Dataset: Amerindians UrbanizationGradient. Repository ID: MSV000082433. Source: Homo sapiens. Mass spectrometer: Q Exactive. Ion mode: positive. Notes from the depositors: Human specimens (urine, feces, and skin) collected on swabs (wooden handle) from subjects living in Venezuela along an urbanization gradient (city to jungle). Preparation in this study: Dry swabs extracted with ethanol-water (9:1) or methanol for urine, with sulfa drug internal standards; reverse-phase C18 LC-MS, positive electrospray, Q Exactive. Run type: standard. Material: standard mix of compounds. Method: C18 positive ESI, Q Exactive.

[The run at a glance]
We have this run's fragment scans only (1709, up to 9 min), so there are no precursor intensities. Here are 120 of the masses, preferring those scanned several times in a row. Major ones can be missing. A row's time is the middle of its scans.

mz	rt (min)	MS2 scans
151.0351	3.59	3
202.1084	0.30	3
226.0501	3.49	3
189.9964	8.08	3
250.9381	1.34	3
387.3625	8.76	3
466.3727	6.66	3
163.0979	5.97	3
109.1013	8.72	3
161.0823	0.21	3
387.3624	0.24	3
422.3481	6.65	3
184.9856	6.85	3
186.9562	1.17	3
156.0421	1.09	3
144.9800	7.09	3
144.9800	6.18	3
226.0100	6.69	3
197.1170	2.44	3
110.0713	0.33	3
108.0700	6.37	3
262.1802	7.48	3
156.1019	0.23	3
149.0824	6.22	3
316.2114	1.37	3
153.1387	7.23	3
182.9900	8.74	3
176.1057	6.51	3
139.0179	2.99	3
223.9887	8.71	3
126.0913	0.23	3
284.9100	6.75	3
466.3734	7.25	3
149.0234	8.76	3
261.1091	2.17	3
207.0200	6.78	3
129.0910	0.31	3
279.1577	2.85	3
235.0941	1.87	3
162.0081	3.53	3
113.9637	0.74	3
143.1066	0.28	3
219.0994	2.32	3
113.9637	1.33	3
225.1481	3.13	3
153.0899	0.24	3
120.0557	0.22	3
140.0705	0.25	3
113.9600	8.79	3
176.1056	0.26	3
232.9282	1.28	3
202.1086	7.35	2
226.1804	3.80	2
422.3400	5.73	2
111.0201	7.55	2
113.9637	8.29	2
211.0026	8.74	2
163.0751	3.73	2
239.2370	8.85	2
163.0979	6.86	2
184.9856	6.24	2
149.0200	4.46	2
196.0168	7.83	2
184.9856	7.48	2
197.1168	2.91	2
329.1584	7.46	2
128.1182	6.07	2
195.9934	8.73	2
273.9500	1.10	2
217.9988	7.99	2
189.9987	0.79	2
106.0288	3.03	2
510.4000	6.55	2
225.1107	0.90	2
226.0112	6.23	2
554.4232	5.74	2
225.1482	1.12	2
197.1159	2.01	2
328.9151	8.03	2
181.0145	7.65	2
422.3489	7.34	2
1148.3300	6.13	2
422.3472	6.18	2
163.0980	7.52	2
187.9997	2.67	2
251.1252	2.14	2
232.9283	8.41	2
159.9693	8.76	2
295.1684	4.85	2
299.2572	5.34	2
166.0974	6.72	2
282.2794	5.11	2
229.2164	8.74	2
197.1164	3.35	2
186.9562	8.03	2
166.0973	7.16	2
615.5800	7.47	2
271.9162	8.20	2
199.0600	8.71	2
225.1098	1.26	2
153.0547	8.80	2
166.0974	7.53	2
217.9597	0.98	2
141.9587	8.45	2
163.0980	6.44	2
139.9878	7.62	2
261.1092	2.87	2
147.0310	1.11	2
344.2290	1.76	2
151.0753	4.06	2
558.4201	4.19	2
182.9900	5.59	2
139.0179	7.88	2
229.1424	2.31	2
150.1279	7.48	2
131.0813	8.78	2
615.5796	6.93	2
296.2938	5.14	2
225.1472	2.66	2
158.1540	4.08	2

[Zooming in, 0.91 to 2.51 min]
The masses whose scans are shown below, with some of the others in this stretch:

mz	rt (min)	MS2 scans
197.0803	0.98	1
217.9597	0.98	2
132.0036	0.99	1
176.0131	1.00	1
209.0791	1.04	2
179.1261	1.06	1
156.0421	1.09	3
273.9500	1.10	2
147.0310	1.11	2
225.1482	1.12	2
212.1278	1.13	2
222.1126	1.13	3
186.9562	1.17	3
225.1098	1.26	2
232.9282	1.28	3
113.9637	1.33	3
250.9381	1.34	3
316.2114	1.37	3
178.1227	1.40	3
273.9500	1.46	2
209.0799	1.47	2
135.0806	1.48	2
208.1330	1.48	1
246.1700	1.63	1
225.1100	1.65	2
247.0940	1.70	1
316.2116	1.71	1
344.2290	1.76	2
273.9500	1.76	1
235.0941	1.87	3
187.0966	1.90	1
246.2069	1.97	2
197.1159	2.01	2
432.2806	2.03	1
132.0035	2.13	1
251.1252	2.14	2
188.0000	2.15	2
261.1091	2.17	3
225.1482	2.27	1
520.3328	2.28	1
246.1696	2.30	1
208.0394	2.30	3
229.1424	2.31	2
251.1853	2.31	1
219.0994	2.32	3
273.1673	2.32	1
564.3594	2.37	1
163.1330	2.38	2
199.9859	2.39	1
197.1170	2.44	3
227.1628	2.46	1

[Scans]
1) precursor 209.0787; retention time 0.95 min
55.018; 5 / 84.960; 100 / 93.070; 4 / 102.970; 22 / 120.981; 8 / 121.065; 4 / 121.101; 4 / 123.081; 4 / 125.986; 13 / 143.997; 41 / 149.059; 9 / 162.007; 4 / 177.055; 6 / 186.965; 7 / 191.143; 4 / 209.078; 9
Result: The ion is C9H14NaO4+. This ion alone may not settle the call. Much of the strong signal is not assigned to this ion.

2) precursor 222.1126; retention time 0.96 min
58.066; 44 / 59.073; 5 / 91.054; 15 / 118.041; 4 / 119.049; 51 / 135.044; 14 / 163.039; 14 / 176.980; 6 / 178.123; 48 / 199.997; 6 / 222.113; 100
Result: The ion is C12H16NO3+. (p = 1.00).
Chance of each structure for C12H16NO3 [M]+:
C[N+](C)(C)CC(=O)c1ccc(C(=O)O)cc1 (in silico) (0.10)
C[N+](C)(C)C(C(=O)O)C(=O)c1ccccc1 (in silico) (0.10)
not listed (0.80)
Peak formulas, by exact mass:
m/z 58.066 C3H8N+
m/z 91.054 C7H7+
m/z 119.049 C8H7O+
m/z 135.044 C8H7O2+
m/z 163.039 C9H7O3+
m/z 178.123 C11H16NO+
m/z 222.113 precursor

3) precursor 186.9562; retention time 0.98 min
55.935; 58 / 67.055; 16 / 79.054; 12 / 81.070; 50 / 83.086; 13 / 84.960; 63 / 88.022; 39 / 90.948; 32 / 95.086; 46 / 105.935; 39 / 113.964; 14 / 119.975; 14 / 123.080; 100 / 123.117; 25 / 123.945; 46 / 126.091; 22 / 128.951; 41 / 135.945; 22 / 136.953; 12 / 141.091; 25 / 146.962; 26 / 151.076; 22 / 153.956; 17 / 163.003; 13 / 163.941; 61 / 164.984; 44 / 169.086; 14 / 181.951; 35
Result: Likely inorganic or metal-containing ion. (p = 0.80)

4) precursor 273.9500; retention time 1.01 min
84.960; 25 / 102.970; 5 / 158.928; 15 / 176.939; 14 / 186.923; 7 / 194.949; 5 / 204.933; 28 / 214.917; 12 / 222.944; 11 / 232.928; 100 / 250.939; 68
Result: Likely inorganic or metal-containing ion. (p = 0.80)

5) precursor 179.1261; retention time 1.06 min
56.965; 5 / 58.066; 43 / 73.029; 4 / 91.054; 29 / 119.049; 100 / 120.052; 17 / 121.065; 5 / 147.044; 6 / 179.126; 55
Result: The ion is C11H16NO+. What was isolated is the M+1 isotope of that ion. (p = 0.98)

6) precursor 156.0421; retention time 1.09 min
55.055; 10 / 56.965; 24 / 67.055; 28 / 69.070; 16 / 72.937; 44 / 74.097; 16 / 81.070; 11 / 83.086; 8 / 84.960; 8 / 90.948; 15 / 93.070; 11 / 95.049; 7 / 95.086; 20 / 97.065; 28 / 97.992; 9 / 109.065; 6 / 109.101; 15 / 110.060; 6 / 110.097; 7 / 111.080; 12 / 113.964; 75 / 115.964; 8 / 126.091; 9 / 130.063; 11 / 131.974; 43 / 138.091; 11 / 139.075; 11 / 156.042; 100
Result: The ion is C8H7NNaO+. This ion alone may not settle the call. Much of the strong signal is not assigned to this ion.

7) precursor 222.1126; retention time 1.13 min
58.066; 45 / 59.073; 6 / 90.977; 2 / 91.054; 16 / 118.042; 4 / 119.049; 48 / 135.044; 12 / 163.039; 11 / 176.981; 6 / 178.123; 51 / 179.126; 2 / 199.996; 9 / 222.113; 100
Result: The ion is C12H16NO3+. (p = 1.00).
Chance of each structure for C12H16NO3 [M]+:
C[N+](C)(C)CC(=O)c1ccc(C(=O)O)cc1 (in silico) (0.10)
C[N+](C)(C)C(C(=O)O)C(=O)c1ccccc1 (in silico) (0.10)
not listed (0.80)
Peak formulas, by exact mass:
m/z 58.066 C3H8N+
m/z 91.054 C7H7+
m/z 119.049 C8H7O+
m/z 135.044 C8H7O2+
m/z 163.039 C9H7O3+
m/z 178.123 C11H16NO+
m/z 222.113 precursor

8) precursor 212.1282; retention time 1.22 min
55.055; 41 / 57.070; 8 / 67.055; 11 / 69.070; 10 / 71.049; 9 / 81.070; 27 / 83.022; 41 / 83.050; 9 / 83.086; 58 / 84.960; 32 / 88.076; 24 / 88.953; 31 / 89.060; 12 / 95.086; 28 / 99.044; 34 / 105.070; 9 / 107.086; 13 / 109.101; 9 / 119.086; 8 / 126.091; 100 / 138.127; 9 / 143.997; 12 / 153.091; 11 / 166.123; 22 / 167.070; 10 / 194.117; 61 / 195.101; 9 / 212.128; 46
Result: The ion is C11H18NO3+. (p = 1.00).
Peak formulas, by exact mass:
m/z 55.055 C4H7+
m/z 57.070 C4H9+
m/z 67.055 C5H7+
m/z 69.070 C5H9+
m/z 71.049 C4H7O+
m/z 81.070 C6H9+
m/z 83.050 C5H7O+
m/z 83.086 C6H11+
m/z 88.076 C4H10NO+
m/z 95.086 C7H11+
m/z 99.044 C5H7O2+
m/z 105.070 C8H9+
m/z 107.086 C8H11+
m/z 109.101 C8H13+
m/z 119.086 C9H11+
m/z 126.091 C7H12NO+
m/z 138.127 C9H16N+
m/z 153.091 C9H13O2+
m/z 166.123 C10H16NO+
m/z 167.070 C9H11O3+
m/z 194.117 C11H16NO2+
m/z 195.101 C11H15O3+
m/z 212.128 precursor

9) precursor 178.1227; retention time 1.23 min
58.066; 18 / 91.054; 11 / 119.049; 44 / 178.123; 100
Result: The ion is C11H16NO+. (p = 1.00). Likely class: Benzene and substituted derivatives.
Chance of each structure for C11H16NO [M]+:
(3-formylphenyl)methyl-trimethylazanium, C[N+](C)(C)Cc1cccc(C=O)c1 (0.31)
(2-formylphenyl)methyl-trimethylazanium, C[N+](C)(C)Cc1ccccc1C=O (0.27)
trimethyl(phenacyl)azanium, C[N+](C)(C)CC(=O)c1ccccc1 (0.16)
(4-formylphenyl)methyl-trimethylazanium, C[N+](C)(C)Cc1ccc(C=O)cc1 (0.04)
not listed (0.22)
Peak formulas, by exact mass:
m/z 58.066 C3H8N+
m/z 91.054 C7H7+
m/z 119.049 C8H7O+
m/z 178.123 precursor

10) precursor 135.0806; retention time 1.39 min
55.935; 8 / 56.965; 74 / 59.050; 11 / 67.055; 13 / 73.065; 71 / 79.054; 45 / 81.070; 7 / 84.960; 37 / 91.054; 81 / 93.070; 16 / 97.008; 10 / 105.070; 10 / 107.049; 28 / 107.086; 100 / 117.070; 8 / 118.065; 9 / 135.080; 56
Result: The ion is C9H11O+. (p = 1.00).
Peak formulas, by exact mass:
m/z 59.050 C3H7O+
m/z 67.055 C5H7+
m/z 79.054 C6H7+
m/z 81.070 C6H9+
m/z 91.054 C7H7+
m/z 93.070 C7H9+
m/z 105.070 C8H9+
m/z 107.049 C7H7O+
m/z 107.086 C8H11+
m/z 117.070 C9H9+
m/z 135.080 precursor

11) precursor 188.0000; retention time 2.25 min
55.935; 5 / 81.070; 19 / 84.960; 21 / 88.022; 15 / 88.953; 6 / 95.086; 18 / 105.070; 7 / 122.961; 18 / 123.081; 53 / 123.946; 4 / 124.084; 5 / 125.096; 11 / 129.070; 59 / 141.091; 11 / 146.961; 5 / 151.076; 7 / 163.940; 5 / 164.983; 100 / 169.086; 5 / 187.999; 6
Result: Likely inorganic or metal-containing ion. A better scan would help confirm this. (p = 0.78)

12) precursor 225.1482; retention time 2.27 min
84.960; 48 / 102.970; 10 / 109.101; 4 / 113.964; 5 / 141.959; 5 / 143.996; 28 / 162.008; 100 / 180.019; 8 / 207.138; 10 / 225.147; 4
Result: Tentative composition C13H21O3+. A better scan would help confirm this. Much of the strong signal is not assigned to this ion.

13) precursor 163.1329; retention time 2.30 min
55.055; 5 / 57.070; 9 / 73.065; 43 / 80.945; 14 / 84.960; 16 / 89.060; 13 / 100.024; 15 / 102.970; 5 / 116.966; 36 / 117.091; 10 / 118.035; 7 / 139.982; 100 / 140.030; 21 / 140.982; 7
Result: The ion is C8H19O3+. Much of the strong signal is not assigned to this ion.

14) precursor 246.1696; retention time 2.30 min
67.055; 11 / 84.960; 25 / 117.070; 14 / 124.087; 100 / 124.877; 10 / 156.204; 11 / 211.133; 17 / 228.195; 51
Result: Tentative composition C12H24NO4+. A better scan would help confirm this.

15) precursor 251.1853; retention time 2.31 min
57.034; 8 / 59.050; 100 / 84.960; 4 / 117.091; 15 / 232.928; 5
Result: Tentatively Tetrapropylene glycol, CC(O)COC(C)COC(C)COC(C)CO (C12H26O5, [M+H]+). (p = 0.64). Likely class: Organooxygen compounds.
Chance of each structure for C12H26O5 [M+H]+:
Tetrapropylene glycol, CC(O)COC(C)COC(C)COC(C)CO (0.64)
CC(O)COC(C)COCC(C)OCC(C)O (0.05)
not listed (0.31)
Peak formulas, by exact mass:
m/z 57.034 C3H5O+
m/z 59.050 C3H7O+
m/z 117.091 C6H13O2+

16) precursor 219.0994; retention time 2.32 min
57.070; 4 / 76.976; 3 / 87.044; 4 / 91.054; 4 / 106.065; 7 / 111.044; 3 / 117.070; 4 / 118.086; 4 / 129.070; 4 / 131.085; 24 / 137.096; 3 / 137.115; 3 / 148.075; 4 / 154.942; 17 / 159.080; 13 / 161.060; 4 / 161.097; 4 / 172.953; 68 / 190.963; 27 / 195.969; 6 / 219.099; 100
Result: Likely inorganic or metal-containing ion. A better scan would help confirm this. (p = 0.78)

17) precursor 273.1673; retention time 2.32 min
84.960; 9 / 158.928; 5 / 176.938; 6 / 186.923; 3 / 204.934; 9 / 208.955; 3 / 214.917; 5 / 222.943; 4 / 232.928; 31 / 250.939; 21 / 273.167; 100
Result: Comes out with scan 15, and together they fit one molecule, C12H26O5, as [M+H]+ there and [M+Na]+ here. The ion is then C12H26NaO5+.

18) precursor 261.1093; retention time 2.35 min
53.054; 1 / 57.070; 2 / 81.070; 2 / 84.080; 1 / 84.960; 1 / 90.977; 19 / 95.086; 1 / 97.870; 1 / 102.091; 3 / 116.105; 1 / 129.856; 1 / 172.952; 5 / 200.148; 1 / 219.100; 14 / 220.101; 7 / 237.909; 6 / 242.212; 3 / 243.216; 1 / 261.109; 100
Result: Tentative composition C13H18NaO4+. The call may need more than this one scan.

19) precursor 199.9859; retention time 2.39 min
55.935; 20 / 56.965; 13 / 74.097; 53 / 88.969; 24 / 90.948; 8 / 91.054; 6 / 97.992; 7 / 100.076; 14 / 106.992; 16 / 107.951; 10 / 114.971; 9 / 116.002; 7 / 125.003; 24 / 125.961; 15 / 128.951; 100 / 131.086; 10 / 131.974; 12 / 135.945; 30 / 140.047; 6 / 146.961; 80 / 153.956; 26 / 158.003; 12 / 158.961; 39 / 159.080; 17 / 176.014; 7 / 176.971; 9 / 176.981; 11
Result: Likely inorganic or metal-containing ion. (p = 0.80)

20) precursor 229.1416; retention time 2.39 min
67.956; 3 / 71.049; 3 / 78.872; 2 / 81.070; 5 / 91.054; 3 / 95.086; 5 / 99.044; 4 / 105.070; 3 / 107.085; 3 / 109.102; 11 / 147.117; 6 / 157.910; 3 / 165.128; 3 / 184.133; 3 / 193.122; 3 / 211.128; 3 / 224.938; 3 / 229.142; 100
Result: By mass alone: 107.085 C8H11+.

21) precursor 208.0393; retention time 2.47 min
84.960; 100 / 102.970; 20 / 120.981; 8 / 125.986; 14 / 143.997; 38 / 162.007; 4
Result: Likely calcium adduct ion: CaC7H10N3O2+. (p = 0.80)

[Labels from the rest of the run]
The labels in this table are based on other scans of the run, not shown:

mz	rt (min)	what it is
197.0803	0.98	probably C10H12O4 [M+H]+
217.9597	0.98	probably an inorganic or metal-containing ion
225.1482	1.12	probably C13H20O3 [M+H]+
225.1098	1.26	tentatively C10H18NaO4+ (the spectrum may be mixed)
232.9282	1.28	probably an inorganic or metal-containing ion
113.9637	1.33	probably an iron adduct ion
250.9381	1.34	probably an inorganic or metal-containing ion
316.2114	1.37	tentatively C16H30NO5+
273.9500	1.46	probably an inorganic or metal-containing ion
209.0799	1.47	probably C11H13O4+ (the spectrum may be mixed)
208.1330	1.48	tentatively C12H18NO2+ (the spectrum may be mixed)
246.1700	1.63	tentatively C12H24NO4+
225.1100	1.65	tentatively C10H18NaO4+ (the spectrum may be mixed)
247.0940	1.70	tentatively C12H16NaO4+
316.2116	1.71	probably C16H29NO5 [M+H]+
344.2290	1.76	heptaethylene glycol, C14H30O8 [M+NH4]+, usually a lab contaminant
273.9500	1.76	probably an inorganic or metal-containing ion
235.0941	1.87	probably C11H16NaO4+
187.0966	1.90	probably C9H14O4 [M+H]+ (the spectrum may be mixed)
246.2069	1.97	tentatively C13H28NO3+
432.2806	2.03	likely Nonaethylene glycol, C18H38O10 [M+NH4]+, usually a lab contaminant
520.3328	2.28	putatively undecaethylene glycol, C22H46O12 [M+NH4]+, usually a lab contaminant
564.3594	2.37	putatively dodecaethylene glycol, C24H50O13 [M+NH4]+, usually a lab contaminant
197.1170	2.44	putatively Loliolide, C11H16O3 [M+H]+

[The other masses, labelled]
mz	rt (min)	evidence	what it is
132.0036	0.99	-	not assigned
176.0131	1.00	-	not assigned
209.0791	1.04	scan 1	probably C9H14NaO4+ (the spectrum may be mixed)
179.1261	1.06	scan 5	perhaps an isotope peak of C11H16NO+
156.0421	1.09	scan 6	probably C8H7NNaO+ (the spectrum may be mixed)
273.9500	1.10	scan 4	probably an inorganic or metal-containing ion
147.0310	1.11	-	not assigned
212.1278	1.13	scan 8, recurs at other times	C11H18NO3+ (perhaps background, or a peak's tail)
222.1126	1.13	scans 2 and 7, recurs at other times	C12H16NO3+ (perhaps background, or a peak's tail)
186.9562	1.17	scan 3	probably an inorganic or metal-containing ion
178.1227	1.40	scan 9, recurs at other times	C11H16NO+ (perhaps background, or a peak's tail)
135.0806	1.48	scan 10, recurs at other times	C9H11O+ (perhaps background, or a peak's tail)
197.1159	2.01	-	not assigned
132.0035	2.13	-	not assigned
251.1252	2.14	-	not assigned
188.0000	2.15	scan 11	probably an inorganic or metal-containing ion
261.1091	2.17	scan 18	tentatively C13H18NaO4+
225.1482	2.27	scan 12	tentatively C13H21O3+ (the spectrum may be mixed)
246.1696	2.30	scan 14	tentatively C12H24NO4+
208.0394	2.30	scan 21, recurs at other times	probably a calcium adduct ion (perhaps background, or a peak's tail)
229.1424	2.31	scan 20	not assigned
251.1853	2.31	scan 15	tentatively Tetrapropylene glycol, C12H26O5 [M+H]+, usually a lab contaminant
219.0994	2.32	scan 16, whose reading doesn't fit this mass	not assigned
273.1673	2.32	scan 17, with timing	probably [M+Na]+ of the molecule that gives 251.1853 (tentatively Tetrapropylene glycol), usually a lab contaminant
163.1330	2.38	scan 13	probably C8H19O3+ (the spectrum may be mixed)
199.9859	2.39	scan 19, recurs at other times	probably an inorganic or metal-containing ion (perhaps background, or a peak's tail)
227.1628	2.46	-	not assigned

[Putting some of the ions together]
- At 2.31 min, 2 masses probably come from one molecule, tentatively Tetrapropylene glycol (C12H26O5), usually a lab contaminant: 251.1853 [M+H]+ and 273.1673 [M+Na]+.